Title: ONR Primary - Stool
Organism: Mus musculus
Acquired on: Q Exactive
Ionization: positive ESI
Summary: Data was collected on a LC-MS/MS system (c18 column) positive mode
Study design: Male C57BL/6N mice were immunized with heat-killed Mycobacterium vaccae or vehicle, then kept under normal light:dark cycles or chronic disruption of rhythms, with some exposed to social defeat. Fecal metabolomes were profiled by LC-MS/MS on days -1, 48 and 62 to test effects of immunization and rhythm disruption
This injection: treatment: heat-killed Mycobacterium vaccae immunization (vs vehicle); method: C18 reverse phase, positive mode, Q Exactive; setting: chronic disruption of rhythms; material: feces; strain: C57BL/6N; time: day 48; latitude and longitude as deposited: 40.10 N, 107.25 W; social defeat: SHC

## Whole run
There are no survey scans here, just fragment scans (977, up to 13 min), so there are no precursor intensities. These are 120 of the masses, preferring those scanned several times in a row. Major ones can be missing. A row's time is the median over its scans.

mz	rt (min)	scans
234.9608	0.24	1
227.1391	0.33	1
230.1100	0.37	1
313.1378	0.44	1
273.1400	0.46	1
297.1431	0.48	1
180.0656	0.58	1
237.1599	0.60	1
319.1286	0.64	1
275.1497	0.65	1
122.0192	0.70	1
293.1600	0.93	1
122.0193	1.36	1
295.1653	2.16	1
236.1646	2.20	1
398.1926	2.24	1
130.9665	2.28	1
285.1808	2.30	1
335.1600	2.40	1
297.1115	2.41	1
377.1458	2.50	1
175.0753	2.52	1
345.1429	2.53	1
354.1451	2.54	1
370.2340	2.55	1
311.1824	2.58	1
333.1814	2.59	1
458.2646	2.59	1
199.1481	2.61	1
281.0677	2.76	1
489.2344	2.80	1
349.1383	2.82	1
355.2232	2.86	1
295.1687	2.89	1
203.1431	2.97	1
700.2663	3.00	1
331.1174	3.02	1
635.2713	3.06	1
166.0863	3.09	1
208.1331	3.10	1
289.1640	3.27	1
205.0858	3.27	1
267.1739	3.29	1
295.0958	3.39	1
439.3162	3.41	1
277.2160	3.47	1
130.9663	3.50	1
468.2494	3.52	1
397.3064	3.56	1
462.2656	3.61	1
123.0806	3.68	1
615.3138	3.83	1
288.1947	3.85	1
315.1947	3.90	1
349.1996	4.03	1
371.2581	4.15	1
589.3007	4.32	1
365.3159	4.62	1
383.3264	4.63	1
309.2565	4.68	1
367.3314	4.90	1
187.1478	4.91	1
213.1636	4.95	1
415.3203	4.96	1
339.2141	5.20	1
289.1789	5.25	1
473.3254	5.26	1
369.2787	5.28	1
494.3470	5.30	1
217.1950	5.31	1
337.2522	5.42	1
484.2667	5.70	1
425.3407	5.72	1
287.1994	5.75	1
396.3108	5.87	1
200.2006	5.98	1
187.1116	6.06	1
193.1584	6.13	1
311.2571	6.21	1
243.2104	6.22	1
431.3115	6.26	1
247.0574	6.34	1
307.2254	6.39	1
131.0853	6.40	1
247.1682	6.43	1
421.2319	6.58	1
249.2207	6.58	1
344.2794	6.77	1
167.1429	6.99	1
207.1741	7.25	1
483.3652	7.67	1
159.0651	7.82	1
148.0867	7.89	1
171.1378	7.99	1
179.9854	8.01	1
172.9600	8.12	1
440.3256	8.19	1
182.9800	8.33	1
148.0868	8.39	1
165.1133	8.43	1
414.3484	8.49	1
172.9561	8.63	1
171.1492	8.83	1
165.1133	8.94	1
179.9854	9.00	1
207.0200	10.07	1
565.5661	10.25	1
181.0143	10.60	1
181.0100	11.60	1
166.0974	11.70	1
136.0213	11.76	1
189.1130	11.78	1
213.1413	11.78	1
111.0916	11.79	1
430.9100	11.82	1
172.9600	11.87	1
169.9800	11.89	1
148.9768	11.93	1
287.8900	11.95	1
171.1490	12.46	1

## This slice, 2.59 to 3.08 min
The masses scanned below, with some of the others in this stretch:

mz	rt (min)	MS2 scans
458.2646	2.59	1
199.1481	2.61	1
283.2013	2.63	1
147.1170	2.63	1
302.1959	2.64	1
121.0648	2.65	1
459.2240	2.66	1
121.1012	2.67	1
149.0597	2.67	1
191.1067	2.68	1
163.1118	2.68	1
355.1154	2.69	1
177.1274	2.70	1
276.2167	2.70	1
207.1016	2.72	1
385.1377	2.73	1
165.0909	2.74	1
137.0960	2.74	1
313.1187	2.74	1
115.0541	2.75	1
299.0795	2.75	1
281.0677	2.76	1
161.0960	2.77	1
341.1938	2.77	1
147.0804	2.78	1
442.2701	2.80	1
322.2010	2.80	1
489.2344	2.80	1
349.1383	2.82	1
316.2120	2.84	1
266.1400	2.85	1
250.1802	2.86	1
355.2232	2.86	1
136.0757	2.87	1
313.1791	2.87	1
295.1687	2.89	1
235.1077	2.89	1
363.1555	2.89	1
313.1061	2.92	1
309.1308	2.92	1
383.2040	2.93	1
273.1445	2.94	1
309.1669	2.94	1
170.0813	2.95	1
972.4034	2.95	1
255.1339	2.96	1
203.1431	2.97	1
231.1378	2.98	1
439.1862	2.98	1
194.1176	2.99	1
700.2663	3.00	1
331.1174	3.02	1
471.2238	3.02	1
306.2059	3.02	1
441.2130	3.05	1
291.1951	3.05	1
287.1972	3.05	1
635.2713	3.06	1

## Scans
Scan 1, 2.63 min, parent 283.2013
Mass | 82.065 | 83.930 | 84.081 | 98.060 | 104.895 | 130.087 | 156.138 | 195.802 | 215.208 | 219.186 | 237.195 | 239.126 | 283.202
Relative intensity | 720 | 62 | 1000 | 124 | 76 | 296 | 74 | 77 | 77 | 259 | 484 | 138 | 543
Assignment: The ion is C15H27N2O3+. Estimated probability 0.96. Class: Carboxylic acids and derivatives.
Annotated peaks: 283.202: C15H27N2O3+ (precursor) | 237.195: C14H25N2O+ loss of CH2O2 | 219.186: C14H23N2+ loss of CH2O2 + H2O | 156.138: C9H18NO+ | 130.087: C6H12NO2+ | 98.060: C5H8NO+ | 84.081: C5H10N+ | 82.065: C5H8N+

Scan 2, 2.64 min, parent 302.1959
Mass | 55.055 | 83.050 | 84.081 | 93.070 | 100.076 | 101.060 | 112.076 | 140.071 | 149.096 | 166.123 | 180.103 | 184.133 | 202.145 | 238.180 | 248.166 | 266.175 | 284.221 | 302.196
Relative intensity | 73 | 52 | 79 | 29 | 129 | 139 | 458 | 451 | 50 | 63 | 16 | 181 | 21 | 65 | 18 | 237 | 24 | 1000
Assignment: C15H28NO5+; most likely C15H27NO5 as [M+H]+. No structure assigned. Estimated probability 0.93. Class: Fatty Acyls.
Annotated peaks: 302.196: C15H28NO5+ (precursor) | 266.175: C15H24NO3+ loss of 2 H2O | 238.180: C14H24NO2+ loss of CH2O2 + H2O | 202.145: C10H20NO3+ | 184.133: C10H18NO2+ | 166.123: C10H16NO+ | 149.096: C10H13O+ | 140.071: C7H10NO2+ | 112.076: C6H10NO+ | 101.060: C5H9O2+ | 100.076: C5H10NO+ | 93.070: C7H9+ | 84.081: C5H10N+ | 83.050: C5H7O+ | 55.055: C4H7+

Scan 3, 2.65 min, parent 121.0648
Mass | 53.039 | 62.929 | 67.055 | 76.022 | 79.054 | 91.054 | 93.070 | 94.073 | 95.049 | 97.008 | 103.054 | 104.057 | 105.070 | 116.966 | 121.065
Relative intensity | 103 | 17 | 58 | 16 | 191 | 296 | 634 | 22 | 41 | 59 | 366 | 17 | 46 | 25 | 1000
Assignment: The ion is C8H9O+. Estimated probability 1.00. Class: Benzene and substituted derivatives.
Annotated peaks: 121.065: C8H9O+ (precursor) | 103.054: C8H7+ loss of H2O | 95.049: C6H7O+ loss of C2H2 | 93.070: C7H9+ loss of CO | 91.054: C7H7+ loss of CH2O | 79.054: C6H7+ loss of C2H2O | 67.055: C5H7+ loss of C3H2O | 53.039: C4H5+ loss of C4H4O

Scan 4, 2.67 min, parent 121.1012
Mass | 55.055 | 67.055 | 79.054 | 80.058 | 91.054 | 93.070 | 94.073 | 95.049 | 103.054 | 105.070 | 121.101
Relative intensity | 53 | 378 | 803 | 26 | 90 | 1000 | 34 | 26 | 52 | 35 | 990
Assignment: The ion is C9H13+. Estimated probability 1.00.
Annotated peaks: 121.101: C9H13+ (precursor) | 93.070: C7H9+ loss of C2H4 | 91.054: C7H7+ loss of C2H6 | 79.054: C6H7+ loss of C3H6 | 67.055: C5H7+ loss of C4H6 | 55.055: C4H7+ loss of C5H6

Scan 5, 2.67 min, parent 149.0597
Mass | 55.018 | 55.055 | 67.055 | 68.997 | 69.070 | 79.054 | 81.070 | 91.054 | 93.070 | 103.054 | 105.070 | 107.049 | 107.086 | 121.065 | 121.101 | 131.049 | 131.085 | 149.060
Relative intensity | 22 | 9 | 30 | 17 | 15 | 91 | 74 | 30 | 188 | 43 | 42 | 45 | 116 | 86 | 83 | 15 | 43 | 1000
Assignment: The ion is C9H9O2+. Estimated probability 1.00.
Annotated peaks: 149.060: C9H9O2+ (precursor) | 131.049: C9H7O+ loss of H2O | 121.065: C8H9O+ loss of CO | 107.049: C7H7O+ loss of C2H2O | 105.070: C8H9+ loss of CO2 | 103.054: C8H7+ loss of CH2O2 | 93.070: C7H9+ loss of C2O2 | 91.054: C7H7+ loss of C2H2O2 | 79.054: C6H7+ loss of C3H2O2 | 68.997: C3HO2+ loss of C6H8 | 67.055: C5H7+ loss of C4H2O2 | 55.018: C3H3O+ loss of C6H6O

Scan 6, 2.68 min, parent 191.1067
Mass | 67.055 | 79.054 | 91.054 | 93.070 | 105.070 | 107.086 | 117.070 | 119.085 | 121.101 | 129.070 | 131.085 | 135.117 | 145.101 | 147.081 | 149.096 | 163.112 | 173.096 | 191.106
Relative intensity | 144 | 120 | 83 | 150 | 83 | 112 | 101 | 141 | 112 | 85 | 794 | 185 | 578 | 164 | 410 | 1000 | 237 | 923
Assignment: The ion is C12H15O2+. Estimated probability 1.00.
Annotated peaks: 191.106: C12H15O2+ (precursor) | 173.096: C12H13O+ loss of H2O | 163.112: C11H15O+ loss of CO | 149.096: C10H13O+ loss of C2H2O | 147.081: C10H11O+ loss of C2H4O | 145.101: C11H13+ loss of CH2O2 | 135.117: C10H15+ loss of C2O2 | 131.085: C10H11+ loss of C2H4O2 | 129.070: C10H9+ loss of C2H6O2 | 121.101: C9H13+ loss of C3H2O2 | 119.085: C9H11+ loss of C3H4O2 | 117.070: C9H9+ loss of C3H6O2 | 107.086: C8H11+ loss of C4H4O2 | 105.070: C8H9+ loss of C4H6O2 | 93.070: C7H9+ loss of C5H6O2 | 91.054: C7H7+ | 79.054: C6H7+ | 67.055: C5H7+

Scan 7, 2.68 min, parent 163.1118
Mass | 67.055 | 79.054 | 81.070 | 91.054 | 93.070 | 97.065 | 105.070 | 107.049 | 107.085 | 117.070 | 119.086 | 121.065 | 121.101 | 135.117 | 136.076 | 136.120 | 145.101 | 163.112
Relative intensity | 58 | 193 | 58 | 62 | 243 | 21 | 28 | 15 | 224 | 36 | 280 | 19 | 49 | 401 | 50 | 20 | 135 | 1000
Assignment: The ion is C11H15O+. Estimated probability 1.00.
Annotated peaks: 163.112: C11H15O+ (precursor) | 145.101: C11H13+ loss of H2O | 135.117: C10H15+ loss of CO | 121.101: C9H13+ loss of C2H2O | 121.065: C8H9O+ loss of C3H6 | 119.086: C9H11+ loss of C2H4O | 117.070: C9H9+ loss of C2H6O | 107.085: C8H11+ loss of C3H4O | 105.070: C8H9+ loss of C3H6O | 97.065: C6H9O+ loss of C5H6 | 93.070: C7H9+ loss of C4H6O | 91.054: C7H7+ loss of C4H8O | 81.070: C6H9+ loss of C5H6O | 79.054: C6H7+ loss of C5H8O | 67.055: C5H7+ loss of C6H8O

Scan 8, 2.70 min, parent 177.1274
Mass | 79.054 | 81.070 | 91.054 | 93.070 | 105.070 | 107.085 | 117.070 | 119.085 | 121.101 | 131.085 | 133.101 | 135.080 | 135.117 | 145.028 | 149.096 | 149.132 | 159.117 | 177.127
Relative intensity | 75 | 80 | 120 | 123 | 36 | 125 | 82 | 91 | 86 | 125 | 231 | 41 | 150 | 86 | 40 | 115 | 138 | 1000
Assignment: The ion is C12H17O+. Estimated probability 1.00.
Annotated peaks: 177.127: C12H17O+ (precursor) | 159.117: C12H15+ loss of H2O | 149.132: C11H17+ loss of CO | 149.096: C10H13O+ loss of C2H4 | 135.117: C10H15+ loss of C2H2O | 135.080: C9H11O+ loss of C3H6 | 133.101: C10H13+ loss of C2H4O | 131.085: C10H11+ loss of C2H6O | 121.101: C9H13+ loss of C3H4O | 119.085: C9H11+ loss of C3H6O | 117.070: C9H9+ loss of C3H8O | 107.085: C8H11+ loss of C4H6O | 105.070: C8H9+ loss of C4H8O | 93.070: C7H9+ loss of C5H8O | 91.054: C7H7+ loss of C5H10O | 81.070: C6H9+ loss of C6H8O | 79.054: C6H7+ loss of C6H10O

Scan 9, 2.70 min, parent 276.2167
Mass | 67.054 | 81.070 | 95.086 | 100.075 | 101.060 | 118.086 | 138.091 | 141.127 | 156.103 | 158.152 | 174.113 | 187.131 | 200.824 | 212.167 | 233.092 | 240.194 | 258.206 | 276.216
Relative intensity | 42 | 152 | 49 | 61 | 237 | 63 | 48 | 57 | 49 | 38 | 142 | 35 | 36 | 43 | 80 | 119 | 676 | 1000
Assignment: C14H30NO4+; most likely C14H29NO4 as [M+H]+. No structure assigned. Estimated probability 0.93.
Annotated peaks: 276.216: C14H30NO4+ (precursor) | 258.206: C14H28NO3+ loss of H2O | 174.113: C8H16NO3+ | 141.127: C9H17O+ | 138.091: C8H12NO+ | 118.086: C5H12NO2+ | 101.060: C5H9O2+ | 100.075: C5H10NO+ | 95.086: C7H11+ | 81.070: C6H9+ | 67.054: C5H7+

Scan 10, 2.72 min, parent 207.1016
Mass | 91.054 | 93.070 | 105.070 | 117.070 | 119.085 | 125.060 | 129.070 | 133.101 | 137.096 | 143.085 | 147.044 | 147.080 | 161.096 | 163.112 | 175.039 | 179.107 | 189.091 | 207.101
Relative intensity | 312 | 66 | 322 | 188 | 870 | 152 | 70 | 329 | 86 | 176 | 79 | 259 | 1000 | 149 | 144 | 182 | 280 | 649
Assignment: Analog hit: 2-Methyl-3-methoxy-4-phenylbutyric acid | COC(Cc1ccccc1)C(C)C(=O)O | [M+H]+ | delta -2.0157 | -H2. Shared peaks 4, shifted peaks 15. Likely C12H14O3, observed as [M+H]+. The formula is firmer than the structure.
Annotated peaks: 207.101: C12H15O3+ (precursor) | 189.091: C12H13O2+ loss of H2O | 179.107: C11H15O2+ loss of CO | 163.112: C11H15O+ loss of CO2 | 161.096: C11H13O+ loss of CH2O2 | 147.080: C10H11O+ loss of C2H4O2 | 147.044: C9H7O2+ loss of C3H8O | 143.085: C11H11+ loss of CH2O2 + H2O | 133.101: C10H13+ loss of C2H2O3 | 129.070: C10H9+ loss of C2H6O3 | 119.085: C9H11+ loss of C3H4O3 | 117.070: C9H9+ loss of C3H6O3 | 105.070: C8H9+ | 93.070: C7H9+ | 91.054: C7H7+

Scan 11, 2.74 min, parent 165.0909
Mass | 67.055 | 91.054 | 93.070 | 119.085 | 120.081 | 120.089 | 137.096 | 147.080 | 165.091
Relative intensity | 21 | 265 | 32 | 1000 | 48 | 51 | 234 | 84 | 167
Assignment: The ion is C10H13O2+. Estimated probability 1.00.
Annotated peaks: 165.091: C10H13O2+ (precursor) | 147.080: C10H11O+ loss of H2O | 137.096: C9H13O+ loss of CO | 119.085: C9H11+ loss of CH2O2 | 91.054: C7H7+ loss of C3H6O2

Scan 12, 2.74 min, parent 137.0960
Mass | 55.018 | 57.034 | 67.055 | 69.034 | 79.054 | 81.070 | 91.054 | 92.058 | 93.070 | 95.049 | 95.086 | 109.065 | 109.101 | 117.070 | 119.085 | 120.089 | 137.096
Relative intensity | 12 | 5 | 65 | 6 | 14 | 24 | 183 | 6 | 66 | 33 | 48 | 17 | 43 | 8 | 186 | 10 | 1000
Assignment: The ion is C9H13O+. Estimated probability 1.00.
Annotated peaks: 137.096: C9H13O+ (precursor) | 119.085: C9H11+ loss of H2O | 109.101: C8H13+ loss of CO | 109.065: C7H9O+ loss of C2H4 | 95.086: C7H11+ loss of C2H2O | 95.049: C6H7O+ loss of C3H6 | 93.070: C7H9+ loss of C2H4O | 91.054: C7H7+ loss of C2H6O | 81.070: C6H9+ loss of C3H4O | 79.054: C6H7+ loss of C3H6O | 67.055: C5H7+ loss of C4H6O | 55.018: C3H3O+ loss of C6H10

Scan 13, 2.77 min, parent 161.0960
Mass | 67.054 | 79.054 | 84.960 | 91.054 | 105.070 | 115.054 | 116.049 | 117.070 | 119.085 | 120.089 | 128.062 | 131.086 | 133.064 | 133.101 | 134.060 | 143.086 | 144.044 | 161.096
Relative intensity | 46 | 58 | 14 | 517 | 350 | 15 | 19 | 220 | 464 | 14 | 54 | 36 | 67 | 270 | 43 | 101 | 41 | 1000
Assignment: The ion is C11H13O+. Estimated probability 1.00.
Annotated peaks: 161.096: C11H13O+ (precursor) | 143.086: C11H11+ loss of H2O | 133.101: C10H13+ loss of CO | 133.064: C9H9O+ loss of C2H4 | 131.086: C10H11+ loss of CH2O | 128.062: C10H8+• | 119.085: C9H11+ loss of C2H2O | 117.070: C9H9+ loss of C2H4O | 105.070: C8H9+ loss of C3H4O | 91.054: C7H7+ loss of C4H6O | 79.054: C6H7+ loss of C5H6O | 67.054: C5H7+ loss of C6H6O

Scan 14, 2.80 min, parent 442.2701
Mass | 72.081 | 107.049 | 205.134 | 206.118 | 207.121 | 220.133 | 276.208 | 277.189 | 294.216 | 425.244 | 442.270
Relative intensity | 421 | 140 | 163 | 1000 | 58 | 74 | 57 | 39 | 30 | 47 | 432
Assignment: C25H36N3O4+; most likely C25H35N3O4 as [M+H]+. No structure assigned. Estimated probability 0.97. Class: Phenols.
Possible structures for C25H35N3O4 [M+H]+ (probability): NCCCCN(CCCNC(=O)CCc1ccc(O)cc1)C(=O)CCc1ccc(O)cc1 (in silico), p=17% | O=C(CCc1ccc(O)cc1)NCCCCNCCCNC(=O)CCc1ccc(O)cc1 (in silico), p=3% | not listed, p=80%
Annotated peaks: 442.270: C25H36N3O4+ (precursor) | 425.244: C25H33N2O4+ loss of NH3 | 276.208: C16H26N3O+ | 220.133: C13H18NO2+ | 206.118: C12H16NO2+ | 205.134: C12H17N2O+ | 107.049: C7H7O+ | 72.081: C4H10N+

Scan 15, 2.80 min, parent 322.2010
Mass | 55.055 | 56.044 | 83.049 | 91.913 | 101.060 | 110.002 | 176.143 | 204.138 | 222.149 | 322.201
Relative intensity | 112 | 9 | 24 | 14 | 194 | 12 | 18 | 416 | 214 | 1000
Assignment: The ion is C18H28NO4+. Estimated probability 1.00.
Annotated peaks: 322.201: C18H28NO4+ (precursor) | 222.149: C13H20NO2+ | 204.138: C13H18NO+ | 176.143: C12H18N+ | 101.060: C5H9O2+ | 83.049: C5H7O+ | 55.055: C4H7+

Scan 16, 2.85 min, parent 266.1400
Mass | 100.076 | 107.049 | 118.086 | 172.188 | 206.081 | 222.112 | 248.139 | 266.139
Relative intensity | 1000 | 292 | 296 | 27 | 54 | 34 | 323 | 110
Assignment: The ion is C14H20NO4+. Estimated probability 1.00.
Annotated peaks: 266.139: C14H20NO4+ (precursor) | 206.081: C11H12NO3+ loss of C3H8O | 118.086: C5H12NO2+ | 107.049: C7H7O+ | 100.076: C5H10NO+

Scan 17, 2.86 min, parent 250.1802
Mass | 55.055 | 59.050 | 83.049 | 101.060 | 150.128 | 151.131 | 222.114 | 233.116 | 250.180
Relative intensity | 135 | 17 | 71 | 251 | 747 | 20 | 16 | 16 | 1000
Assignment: The ion is C15H24NO2+. Estimated probability 1.00.
Annotated peaks: 250.180: C15H24NO2+ (precursor) | 150.128: C10H16N+ | 101.060: C5H9O2+ | 83.049: C5H7O+ | 55.055: C4H7+

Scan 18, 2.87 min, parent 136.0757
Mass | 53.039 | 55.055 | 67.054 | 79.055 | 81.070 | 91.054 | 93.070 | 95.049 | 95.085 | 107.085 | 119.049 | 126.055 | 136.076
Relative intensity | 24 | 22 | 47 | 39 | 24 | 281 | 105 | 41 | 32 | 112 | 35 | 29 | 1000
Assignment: The ion is C8H10NO+. Estimated probability 1.00.
Annotated peaks: 136.076: C8H10NO+ (precursor) | 119.049: C8H7O+ loss of NH3 | 95.049: C6H7O+ loss of C2H3N | 93.070: C7H9+ loss of HNCO | 91.054: C7H7+ loss of CH3NO | 81.070: C6H9+ loss of C2HNO | 79.055: C6H7+ loss of C2H3NO | 67.054: C5H7+ loss of C3H3NO | 55.055: C4H7+ loss of C4H3NO | 53.039: C4H5+ loss of C4H5NO

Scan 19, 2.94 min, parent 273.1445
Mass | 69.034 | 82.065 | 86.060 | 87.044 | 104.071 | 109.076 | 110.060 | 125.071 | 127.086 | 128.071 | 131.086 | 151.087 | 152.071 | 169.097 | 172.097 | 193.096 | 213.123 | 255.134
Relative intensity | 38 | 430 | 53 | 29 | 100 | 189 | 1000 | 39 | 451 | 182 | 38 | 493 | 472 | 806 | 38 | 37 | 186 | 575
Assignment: The ion is C12H21N2O5+. Estimated probability 0.98.
Annotated peaks: 255.134: C12H19N2O4+ loss of H2O | 213.123: C10H17N2O3+ loss of C2H4O2 | 169.097: C8H13N2O2+ | 152.071: C8H10NO2+ | 151.087: C8H11N2O+ | 128.071: C6H10NO2+ | 127.086: C6H11N2O+ | 110.060: C6H8NO+ | 109.076: C6H9N2+ | 104.071: C4H10NO2+ | 86.060: C4H8NO+ | 82.065: C5H8N+

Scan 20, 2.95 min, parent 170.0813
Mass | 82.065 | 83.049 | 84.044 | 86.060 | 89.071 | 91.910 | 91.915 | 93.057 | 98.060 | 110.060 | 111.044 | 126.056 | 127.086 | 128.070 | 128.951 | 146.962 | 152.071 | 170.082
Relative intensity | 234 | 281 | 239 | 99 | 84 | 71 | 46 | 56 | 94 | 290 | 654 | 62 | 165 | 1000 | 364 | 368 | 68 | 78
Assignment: The ion is C8H12NO3+. Estimated probability 1.00.
Annotated peaks: 170.082: C8H12NO3+ (precursor) | 152.071: C8H10NO2+ loss of H2O | 128.070: C6H10NO2+ loss of C2H2O | 126.056: C6H8NO2+ loss of C2H4O | 111.044: C6H7O2+ loss of C2H5NO | 110.060: C6H8NO+ loss of C2H4O2 | 98.060: C5H8NO+ loss of C3H4O2 | 86.060: C4H8NO+ loss of C4H4O2 | 84.044: C4H6NO+ loss of C4H6O2 | 83.049: C5H7O+ loss of C3H5NO2 | 82.065: C5H8N+ loss of C3H4O3

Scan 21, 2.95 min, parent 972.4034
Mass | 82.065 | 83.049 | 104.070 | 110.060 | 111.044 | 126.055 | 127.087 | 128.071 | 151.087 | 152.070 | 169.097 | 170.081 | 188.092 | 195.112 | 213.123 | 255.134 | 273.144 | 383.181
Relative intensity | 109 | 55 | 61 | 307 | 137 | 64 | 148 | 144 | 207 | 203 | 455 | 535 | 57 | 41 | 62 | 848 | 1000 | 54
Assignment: Small ions: 170.081 C8H12NO3+, 169.097 C8H13N2O2+, 152.070 C8H10NO2+, 151.087 C8H11N2O+, 128.071 C6H10NO2+, 127.087 C6H11N2O+, 126.055 C6H8NO2+, 111.044 C6H7O2+, 110.060 C6H8NO+, 104.070 C4H10NO2+, 83.049 C5H7O+, 82.065 C5H8N+.

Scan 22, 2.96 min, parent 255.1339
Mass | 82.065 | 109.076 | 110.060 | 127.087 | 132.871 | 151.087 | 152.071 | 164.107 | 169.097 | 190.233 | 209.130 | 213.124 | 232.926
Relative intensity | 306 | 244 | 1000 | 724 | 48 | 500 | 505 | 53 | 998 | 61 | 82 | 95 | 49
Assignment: Best ion formula, uncertain: C12H19N2O4+. Estimated probability 0.53.
Annotated peaks: 213.124: C10H17N2O3+ loss of C2H2O | 169.097: C8H13N2O2+ loss of C4H6O2 | 164.107: C10H14NO+ loss of C2H5NO3 | 152.071: C8H10NO2+ | 151.087: C8H11N2O+ | 127.087: C6H11N2O+ | 110.060: C6H8NO+ | 109.076: C6H9N2+ | 82.065: C5H8N+

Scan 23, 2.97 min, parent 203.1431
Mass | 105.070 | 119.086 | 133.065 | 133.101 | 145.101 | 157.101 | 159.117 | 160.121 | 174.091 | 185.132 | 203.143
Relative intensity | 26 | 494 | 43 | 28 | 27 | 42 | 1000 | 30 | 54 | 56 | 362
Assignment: The ion is C14H19O+. May be an in-source fragment. Estimated probability 0.99.
Annotated peaks: 203.143: C14H19O+ (precursor) | 185.132: C14H17+ loss of H2O | 159.117: C12H15+ loss of C2H4O | 157.101: C12H13+ loss of C2H6O | 133.065: C9H9O+ loss of C5H10 | 119.086: C9H11+ loss of C5H8O

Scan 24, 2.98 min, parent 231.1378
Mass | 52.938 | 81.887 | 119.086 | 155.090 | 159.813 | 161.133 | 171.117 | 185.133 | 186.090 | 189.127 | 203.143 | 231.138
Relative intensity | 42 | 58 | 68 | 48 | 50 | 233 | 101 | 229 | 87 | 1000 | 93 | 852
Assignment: The ion is C15H19O2+. Estimated probability 1.00.
Annotated peaks: 231.138: C15H19O2+ (precursor) | 203.143: C14H19O+ loss of CO | 189.127: C13H17O+ loss of C2H2O | 185.133: C14H17+ loss of CH2O2 | 171.117: C13H15+ loss of C2H4O2 | 161.133: C12H17+ loss of C3H2O2 | 119.086: C9H11+

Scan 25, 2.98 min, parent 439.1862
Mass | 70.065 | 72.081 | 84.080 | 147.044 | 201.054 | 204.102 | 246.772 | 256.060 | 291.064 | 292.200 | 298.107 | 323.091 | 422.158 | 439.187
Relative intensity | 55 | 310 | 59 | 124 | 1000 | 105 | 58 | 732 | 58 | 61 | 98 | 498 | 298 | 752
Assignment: Best ion formula, uncertain: C24H27N2O6+. Estimated probability 0.88.
Annotated peaks: 439.187: C24H27N2O6+ (precursor) | 422.158: C24H24NO6+ loss of NH3 | 323.091: C19H15O5+ | 298.107: C17H16NO4+ | 291.064: C18H11O4+ | 256.060: C14H10NO4+ | 204.102: C12H14NO2+ | 201.054: C12H9O3+ | 147.044: C9H7O2+ | 84.080: C5H10N+ | 72.081: C4H10N+ | 70.065: C4H8N+

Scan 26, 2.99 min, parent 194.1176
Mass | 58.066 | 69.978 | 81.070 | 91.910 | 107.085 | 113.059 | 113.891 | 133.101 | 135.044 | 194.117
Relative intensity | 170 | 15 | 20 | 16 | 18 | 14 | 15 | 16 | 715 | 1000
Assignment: The ion is C11H16NO2+. Estimated probability 1.00.
Annotated peaks: 194.117: C11H16NO2+ (precursor) | 135.044: C8H7O2+ loss of C3H9N | 58.066: C3H8N+

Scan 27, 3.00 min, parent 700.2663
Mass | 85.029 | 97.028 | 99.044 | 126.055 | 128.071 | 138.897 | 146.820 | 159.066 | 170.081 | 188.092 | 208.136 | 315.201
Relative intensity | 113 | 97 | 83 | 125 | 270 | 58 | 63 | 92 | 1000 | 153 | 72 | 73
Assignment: Small ions: 170.081 C8H12NO3+, 128.071 C6H10NO2+, 126.055 C6H8NO2+, 99.044 C5H7O2+, 97.028 C5H5O2+, 85.029 C4H5O2+.

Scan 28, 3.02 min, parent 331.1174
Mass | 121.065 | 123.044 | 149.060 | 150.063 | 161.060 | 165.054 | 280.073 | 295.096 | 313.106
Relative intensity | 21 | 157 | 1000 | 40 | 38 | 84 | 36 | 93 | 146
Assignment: C18H19O6+; most likely C18H18O6 as [M+H]+. No structure assigned. Estimated probability 0.99. Class: Furanoid lignans.
Possible structures for C18H18O6 [M+H]+ (probability): 3,4-bis[(3,4-dihydroxyphenyl)methyl]oxolan-2-one, O=C1OCC(Cc2ccc(O)c(O)c2)C1Cc1ccc(O)c(O)c1, p=13% | O=C1OCC(Cc2cc(O)cc(O)c2)C1Cc1cc(O)cc(O)c1 (in silico), p=6% | not listed, p=81%
Annotated peaks: 313.106: C18H17O5+ loss of H2O | 295.096: C18H15O4+ loss of 2 H2O | 165.054: C9H9O3+ | 149.060: C9H9O2+ | 123.044: C7H7O2+

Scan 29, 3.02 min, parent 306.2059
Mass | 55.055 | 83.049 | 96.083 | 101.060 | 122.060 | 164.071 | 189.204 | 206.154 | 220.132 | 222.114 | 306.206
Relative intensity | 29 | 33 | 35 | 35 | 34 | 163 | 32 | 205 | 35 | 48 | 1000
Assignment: The ion is C18H28NO3+. Estimated probability 0.97.
Annotated peaks: 306.206: C18H28NO3+ (precursor) | 220.132: C13H18NO2+ loss of C5H10O | 206.154: C13H20NO+ | 164.071: C9H10NO2+ | 122.060: C7H8NO+ | 101.060: C5H9O2+ | 83.049: C5H7O+ | 55.055: C4H7+

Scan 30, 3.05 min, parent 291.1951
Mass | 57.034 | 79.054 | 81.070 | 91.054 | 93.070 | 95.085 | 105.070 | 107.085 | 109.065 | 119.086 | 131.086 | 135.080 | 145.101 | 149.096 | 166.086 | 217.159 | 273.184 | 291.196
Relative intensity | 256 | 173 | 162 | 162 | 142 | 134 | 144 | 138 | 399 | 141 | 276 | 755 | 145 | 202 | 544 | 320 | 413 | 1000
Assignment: The ion is C18H27O3+. Estimated probability 1.00.
Annotated peaks: 291.196: C18H27O3+ (precursor) | 273.184: C18H25O2+ loss of H2O | 217.159: C15H21O+ loss of C3H6O2 | 149.096: C10H13O+ | 145.101: C11H13+ | 135.080: C9H11O+ | 131.086: C10H11+ | 119.086: C9H11+ | 109.065: C7H9O+ | 107.085: C8H11+ | 105.070: C8H9+ | 95.085: C7H11+ | 93.070: C7H9+ | 91.054: C7H7+ | 81.070: C6H9+ | 79.054: C6H7+ | 57.034: C3H5O+

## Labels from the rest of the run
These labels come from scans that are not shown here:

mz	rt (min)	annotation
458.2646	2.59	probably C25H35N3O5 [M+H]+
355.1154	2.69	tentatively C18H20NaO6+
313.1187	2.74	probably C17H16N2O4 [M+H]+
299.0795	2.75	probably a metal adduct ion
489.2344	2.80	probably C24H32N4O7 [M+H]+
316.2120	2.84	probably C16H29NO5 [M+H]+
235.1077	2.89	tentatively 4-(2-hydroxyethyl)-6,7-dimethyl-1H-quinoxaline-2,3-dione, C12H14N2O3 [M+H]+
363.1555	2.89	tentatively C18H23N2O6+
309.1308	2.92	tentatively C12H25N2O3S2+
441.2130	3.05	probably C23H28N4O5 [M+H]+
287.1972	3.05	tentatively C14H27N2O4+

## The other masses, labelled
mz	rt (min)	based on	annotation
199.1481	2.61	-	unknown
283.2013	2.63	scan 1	C15H27N2O3+
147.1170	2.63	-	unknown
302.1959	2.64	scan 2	probably C15H27NO5 [M+H]+
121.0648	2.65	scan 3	C8H9O+
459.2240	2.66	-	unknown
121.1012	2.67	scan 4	C9H13+
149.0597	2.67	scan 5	C9H9O2+
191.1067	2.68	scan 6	C12H15O2+
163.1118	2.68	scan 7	C11H15O+
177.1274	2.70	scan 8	C12H17O+
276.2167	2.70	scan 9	probably C14H29NO4 [M+H]+
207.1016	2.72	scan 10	probably C12H14O3 [M+H]+
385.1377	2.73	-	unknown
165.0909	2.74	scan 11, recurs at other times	C10H13O2+ (perhaps background, or a peak's tail)
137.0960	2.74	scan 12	C9H13O+
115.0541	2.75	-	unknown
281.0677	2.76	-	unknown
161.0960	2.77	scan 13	C11H13O+
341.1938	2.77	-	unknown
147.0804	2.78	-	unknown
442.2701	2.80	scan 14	probably C25H35N3O4 [M+H]+
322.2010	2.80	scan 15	C18H28NO4+
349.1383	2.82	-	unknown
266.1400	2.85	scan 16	C14H20NO4+
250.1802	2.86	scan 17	C15H24NO2+
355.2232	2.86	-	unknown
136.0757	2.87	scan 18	C8H10NO+
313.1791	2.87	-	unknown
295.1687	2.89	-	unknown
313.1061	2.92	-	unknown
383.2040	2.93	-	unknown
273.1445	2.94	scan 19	C12H21N2O5+
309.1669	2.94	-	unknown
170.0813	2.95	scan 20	C8H12NO3+
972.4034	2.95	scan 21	unknown
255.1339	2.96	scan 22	tentatively C12H19N2O4+
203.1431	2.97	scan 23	C14H19O+
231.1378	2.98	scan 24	C15H19O2+
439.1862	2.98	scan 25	tentatively C24H27N2O6+
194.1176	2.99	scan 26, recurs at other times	C11H16NO2+ (perhaps background, or a peak's tail)
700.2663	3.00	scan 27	unknown
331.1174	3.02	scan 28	probably C18H18O6 [M+H]+
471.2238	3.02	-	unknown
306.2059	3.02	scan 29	C18H28NO3+
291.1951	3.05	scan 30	C18H27O3+
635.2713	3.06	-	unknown